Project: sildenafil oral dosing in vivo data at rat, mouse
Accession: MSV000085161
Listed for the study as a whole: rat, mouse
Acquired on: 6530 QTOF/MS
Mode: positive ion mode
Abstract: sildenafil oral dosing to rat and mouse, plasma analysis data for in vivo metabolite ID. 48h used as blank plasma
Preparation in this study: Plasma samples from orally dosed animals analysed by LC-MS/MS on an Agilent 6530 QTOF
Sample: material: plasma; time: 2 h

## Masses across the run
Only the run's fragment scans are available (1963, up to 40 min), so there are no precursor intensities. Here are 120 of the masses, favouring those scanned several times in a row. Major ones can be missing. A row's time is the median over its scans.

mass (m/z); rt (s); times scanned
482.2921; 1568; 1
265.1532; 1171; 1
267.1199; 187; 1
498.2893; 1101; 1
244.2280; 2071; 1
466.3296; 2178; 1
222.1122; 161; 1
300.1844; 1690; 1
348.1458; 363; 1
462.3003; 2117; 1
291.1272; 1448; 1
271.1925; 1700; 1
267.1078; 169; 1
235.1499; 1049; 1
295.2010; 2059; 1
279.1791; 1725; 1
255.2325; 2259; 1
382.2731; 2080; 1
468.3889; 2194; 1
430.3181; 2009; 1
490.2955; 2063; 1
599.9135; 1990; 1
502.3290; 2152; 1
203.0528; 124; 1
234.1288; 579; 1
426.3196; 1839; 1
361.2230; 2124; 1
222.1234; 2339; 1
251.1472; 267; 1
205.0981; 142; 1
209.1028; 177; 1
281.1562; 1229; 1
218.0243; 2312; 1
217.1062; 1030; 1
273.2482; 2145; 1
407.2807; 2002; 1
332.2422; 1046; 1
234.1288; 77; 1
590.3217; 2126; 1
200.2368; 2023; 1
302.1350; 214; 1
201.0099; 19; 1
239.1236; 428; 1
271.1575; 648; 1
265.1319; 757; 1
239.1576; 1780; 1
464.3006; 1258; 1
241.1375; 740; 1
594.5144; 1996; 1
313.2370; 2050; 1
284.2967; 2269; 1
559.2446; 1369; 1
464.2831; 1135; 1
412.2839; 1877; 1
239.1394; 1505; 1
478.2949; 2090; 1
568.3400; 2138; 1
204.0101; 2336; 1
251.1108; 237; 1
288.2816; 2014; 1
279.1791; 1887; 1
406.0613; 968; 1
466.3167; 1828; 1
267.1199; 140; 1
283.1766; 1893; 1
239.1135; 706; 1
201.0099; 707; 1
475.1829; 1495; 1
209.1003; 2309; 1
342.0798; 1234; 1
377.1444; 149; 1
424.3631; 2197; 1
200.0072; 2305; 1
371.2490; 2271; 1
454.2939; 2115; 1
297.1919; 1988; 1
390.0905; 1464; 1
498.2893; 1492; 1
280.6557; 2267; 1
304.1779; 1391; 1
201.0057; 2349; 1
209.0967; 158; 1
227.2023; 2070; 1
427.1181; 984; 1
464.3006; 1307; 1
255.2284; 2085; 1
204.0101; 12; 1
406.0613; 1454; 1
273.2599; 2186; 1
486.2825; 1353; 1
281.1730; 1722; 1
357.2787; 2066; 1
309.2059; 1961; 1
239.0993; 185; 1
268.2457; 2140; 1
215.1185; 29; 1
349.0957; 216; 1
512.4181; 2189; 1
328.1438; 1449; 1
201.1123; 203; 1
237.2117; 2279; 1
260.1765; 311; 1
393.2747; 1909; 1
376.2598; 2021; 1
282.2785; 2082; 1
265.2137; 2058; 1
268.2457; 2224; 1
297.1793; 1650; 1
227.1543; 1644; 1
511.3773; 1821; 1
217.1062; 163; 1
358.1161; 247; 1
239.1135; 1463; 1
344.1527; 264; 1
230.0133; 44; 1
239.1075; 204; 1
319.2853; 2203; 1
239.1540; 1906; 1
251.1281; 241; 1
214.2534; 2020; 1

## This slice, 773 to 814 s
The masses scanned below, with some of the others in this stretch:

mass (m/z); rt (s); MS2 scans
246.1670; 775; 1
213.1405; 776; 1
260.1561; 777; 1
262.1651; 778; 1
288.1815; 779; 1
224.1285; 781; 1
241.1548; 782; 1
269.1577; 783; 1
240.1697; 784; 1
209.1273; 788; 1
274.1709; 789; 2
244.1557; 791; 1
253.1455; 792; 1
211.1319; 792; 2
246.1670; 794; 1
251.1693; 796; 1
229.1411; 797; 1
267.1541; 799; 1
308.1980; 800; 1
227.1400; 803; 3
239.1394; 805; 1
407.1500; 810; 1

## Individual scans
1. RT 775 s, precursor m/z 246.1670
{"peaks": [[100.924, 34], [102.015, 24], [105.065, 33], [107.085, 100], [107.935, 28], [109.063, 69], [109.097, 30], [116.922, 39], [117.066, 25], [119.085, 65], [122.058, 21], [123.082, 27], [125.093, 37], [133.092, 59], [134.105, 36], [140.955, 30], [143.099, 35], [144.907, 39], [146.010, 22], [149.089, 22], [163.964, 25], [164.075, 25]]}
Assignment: No confident match or formula.

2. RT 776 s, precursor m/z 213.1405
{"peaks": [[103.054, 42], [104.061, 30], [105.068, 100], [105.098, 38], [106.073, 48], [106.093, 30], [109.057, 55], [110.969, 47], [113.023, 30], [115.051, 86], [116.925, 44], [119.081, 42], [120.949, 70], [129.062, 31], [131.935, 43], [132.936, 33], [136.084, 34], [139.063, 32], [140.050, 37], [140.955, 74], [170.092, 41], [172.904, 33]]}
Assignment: Best ion formula, uncertain: C14H17N2+. This spectrum alone may not be enough to confirm it. Much of the strong signal is not assigned to this ion.

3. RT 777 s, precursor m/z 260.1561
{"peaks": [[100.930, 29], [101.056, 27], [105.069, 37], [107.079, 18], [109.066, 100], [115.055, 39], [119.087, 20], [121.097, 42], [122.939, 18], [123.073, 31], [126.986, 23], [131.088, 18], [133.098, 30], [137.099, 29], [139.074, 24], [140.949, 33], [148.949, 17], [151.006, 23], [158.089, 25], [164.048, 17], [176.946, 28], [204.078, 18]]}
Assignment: Not annotated.

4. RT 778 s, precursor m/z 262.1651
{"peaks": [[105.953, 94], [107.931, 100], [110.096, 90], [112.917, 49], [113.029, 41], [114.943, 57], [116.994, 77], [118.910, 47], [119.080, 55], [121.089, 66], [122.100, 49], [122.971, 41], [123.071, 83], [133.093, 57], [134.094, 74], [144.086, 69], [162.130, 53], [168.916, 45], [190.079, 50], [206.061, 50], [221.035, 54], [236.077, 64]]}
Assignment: Fragments with one fitting formula: 110.096 C7H12N+.

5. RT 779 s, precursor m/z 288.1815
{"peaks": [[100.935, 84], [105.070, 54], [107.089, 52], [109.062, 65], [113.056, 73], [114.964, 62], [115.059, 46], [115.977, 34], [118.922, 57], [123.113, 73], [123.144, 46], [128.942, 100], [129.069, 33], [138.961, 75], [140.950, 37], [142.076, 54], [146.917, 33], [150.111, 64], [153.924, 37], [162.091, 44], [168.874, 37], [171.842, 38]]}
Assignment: Best ion formula, uncertain: C14H26NO5+. This scan alone may not settle the call. Much of the strong signal is not assigned to this ion.

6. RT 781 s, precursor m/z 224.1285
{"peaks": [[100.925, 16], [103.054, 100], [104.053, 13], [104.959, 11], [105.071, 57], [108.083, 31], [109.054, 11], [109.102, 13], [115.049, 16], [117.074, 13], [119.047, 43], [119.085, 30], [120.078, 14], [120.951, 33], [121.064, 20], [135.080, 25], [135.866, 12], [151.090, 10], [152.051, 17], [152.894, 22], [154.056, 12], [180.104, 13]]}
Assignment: Ion formula C12H18NO3+; adduct and structure open.

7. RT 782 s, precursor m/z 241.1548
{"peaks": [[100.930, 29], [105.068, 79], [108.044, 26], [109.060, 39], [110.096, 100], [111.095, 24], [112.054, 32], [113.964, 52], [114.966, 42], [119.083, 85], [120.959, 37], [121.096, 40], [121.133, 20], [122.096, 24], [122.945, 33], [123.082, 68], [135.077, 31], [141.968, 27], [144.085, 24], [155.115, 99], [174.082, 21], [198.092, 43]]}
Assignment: Best ion formula, uncertain: C12H21N2O3+. This scan alone may not settle the call. Much of the strong signal is not assigned to this ion.

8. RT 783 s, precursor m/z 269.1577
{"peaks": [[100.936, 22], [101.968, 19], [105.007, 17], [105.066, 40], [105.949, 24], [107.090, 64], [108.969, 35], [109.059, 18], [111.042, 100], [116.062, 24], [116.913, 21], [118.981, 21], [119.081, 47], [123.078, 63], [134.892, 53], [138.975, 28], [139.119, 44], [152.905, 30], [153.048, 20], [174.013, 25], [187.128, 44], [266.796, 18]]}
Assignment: Fragments with one fitting formula: 119.081 C4H11N2O2+.

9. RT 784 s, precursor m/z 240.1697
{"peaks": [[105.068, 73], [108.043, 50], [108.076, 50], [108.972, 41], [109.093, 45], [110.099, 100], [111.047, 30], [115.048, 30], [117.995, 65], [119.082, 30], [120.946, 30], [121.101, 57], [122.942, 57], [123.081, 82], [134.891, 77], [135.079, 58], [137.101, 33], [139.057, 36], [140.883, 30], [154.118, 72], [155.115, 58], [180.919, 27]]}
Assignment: Fragments with one fitting formula: 121.101 C9H13+.

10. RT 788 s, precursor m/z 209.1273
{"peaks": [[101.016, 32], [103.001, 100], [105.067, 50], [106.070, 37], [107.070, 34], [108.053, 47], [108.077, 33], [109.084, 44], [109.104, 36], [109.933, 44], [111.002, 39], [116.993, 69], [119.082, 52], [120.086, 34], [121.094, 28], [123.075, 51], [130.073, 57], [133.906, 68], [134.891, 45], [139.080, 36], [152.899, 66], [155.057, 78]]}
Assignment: Not annotated.

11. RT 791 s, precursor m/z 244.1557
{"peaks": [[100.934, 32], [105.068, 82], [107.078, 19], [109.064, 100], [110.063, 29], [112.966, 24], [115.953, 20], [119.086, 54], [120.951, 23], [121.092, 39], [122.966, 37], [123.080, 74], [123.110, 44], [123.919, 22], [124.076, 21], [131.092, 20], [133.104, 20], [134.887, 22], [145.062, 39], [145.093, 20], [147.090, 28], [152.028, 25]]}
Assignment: Best ion formula, uncertain: C12H22NO4+. Much of the strong signal is not assigned to this ion.

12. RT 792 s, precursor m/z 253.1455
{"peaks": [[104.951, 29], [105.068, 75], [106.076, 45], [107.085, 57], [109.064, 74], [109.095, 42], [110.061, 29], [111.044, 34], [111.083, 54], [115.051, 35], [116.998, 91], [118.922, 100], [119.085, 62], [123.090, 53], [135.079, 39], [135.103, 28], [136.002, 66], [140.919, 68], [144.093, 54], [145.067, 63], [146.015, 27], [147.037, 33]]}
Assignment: Fragments with one fitting formula: 119.085 C9H11+, 107.085 C8H11+.

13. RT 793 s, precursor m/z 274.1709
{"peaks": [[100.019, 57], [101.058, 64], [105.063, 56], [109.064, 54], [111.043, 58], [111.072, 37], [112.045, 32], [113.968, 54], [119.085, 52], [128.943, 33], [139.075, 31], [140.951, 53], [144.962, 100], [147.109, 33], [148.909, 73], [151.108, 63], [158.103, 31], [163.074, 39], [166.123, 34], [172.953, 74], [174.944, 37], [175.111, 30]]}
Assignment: No annotation.

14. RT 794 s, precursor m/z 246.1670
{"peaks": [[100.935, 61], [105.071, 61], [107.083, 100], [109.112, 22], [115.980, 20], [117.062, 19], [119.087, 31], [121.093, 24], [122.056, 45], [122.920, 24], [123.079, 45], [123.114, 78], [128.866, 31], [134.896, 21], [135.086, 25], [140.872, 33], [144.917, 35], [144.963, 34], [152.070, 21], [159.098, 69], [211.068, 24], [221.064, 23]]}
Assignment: Unassigned.

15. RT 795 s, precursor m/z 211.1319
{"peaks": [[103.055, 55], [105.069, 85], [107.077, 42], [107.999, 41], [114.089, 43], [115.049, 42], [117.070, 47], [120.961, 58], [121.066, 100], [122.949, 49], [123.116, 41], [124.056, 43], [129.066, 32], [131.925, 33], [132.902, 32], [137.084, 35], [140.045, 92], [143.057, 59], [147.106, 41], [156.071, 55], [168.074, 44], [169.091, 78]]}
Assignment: Fragments with one fitting formula: 140.045 C5H6N3O2+, 121.066 C8H9O+.

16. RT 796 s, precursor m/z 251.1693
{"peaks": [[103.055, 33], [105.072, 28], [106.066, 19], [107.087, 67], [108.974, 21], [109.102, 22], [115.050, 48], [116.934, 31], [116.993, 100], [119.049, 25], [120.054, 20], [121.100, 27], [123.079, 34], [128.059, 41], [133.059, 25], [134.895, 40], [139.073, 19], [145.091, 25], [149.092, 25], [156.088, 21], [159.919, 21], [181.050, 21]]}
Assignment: Not annotated.

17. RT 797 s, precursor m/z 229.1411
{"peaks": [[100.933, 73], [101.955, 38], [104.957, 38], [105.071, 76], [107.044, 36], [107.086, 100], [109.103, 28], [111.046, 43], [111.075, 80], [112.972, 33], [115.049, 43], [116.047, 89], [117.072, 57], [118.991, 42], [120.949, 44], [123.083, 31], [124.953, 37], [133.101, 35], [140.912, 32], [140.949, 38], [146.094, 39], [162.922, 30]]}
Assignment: Unknown.

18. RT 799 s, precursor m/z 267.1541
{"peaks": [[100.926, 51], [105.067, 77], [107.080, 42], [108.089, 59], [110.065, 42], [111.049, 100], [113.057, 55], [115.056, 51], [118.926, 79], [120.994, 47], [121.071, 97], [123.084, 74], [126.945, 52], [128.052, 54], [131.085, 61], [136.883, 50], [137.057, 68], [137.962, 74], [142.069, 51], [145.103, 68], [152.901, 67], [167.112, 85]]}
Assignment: Unknown.

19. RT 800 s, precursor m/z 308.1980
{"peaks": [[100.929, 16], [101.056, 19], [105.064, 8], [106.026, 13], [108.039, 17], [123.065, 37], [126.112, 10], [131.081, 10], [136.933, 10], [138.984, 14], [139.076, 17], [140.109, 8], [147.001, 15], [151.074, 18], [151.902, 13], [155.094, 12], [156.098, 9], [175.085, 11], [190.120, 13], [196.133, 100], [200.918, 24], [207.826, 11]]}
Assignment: Best ion formula, uncertain: C16H26N3O3+.

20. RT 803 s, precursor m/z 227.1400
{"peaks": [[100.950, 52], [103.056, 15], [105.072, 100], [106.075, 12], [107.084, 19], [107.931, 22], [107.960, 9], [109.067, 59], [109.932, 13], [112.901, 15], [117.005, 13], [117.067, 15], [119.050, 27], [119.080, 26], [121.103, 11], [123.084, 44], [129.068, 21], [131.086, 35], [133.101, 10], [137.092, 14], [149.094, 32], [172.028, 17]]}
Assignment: Fragments with one fitting formula: 133.101 C10H13+, 131.086 C10H11+.

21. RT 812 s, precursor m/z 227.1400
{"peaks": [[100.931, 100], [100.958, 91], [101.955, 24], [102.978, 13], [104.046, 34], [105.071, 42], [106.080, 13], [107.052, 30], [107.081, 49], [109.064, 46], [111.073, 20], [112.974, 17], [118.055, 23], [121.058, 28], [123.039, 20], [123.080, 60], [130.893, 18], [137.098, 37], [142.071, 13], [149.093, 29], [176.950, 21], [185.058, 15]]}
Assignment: Neutral losses: C6H6 to 149.093. Fragments with one fitting formula: 107.081 C3H11N2O2+.

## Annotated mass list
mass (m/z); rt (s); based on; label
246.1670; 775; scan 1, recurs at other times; unknown (perhaps background, or a peak's tail)
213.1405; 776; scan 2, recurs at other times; tentatively C14H17N2+ (the spectrum may be mixed) (perhaps background, or a peak's tail)
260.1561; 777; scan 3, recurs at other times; unknown (perhaps background, or a peak's tail)
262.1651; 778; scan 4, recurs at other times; unknown (perhaps background, or a peak's tail)
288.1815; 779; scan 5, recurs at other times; tentatively C14H26NO5+ (the spectrum may be mixed) (perhaps background, or a peak's tail)
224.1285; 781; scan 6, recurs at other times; probably C12H18NO3+ (perhaps background, or a peak's tail)
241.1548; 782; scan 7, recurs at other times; tentatively C12H21N2O3+ (the spectrum may be mixed) (perhaps background, or a peak's tail)
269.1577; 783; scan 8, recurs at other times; unknown (perhaps background, or a peak's tail)
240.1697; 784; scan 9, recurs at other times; unknown (perhaps background, or a peak's tail)
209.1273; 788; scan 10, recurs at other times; unknown (perhaps background, or a peak's tail)
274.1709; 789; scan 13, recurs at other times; unknown (perhaps background, or a peak's tail)
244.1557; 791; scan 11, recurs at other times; tentatively C12H22NO4+ (the spectrum may be mixed) (perhaps background, or a peak's tail)
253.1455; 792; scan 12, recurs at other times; unknown (perhaps background, or a peak's tail)
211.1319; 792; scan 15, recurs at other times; unknown (perhaps background, or a peak's tail)
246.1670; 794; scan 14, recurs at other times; unknown (perhaps background, or a peak's tail)
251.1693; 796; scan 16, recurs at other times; unknown (perhaps background, or a peak's tail)
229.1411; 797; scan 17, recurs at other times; unknown (perhaps background, or a peak's tail)
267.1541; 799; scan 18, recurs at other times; unknown (perhaps background, or a peak's tail)
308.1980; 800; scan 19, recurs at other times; tentatively C16H26N3O3+ (perhaps background, or a peak's tail)
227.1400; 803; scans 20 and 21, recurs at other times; unknown (perhaps background, or a peak's tail)
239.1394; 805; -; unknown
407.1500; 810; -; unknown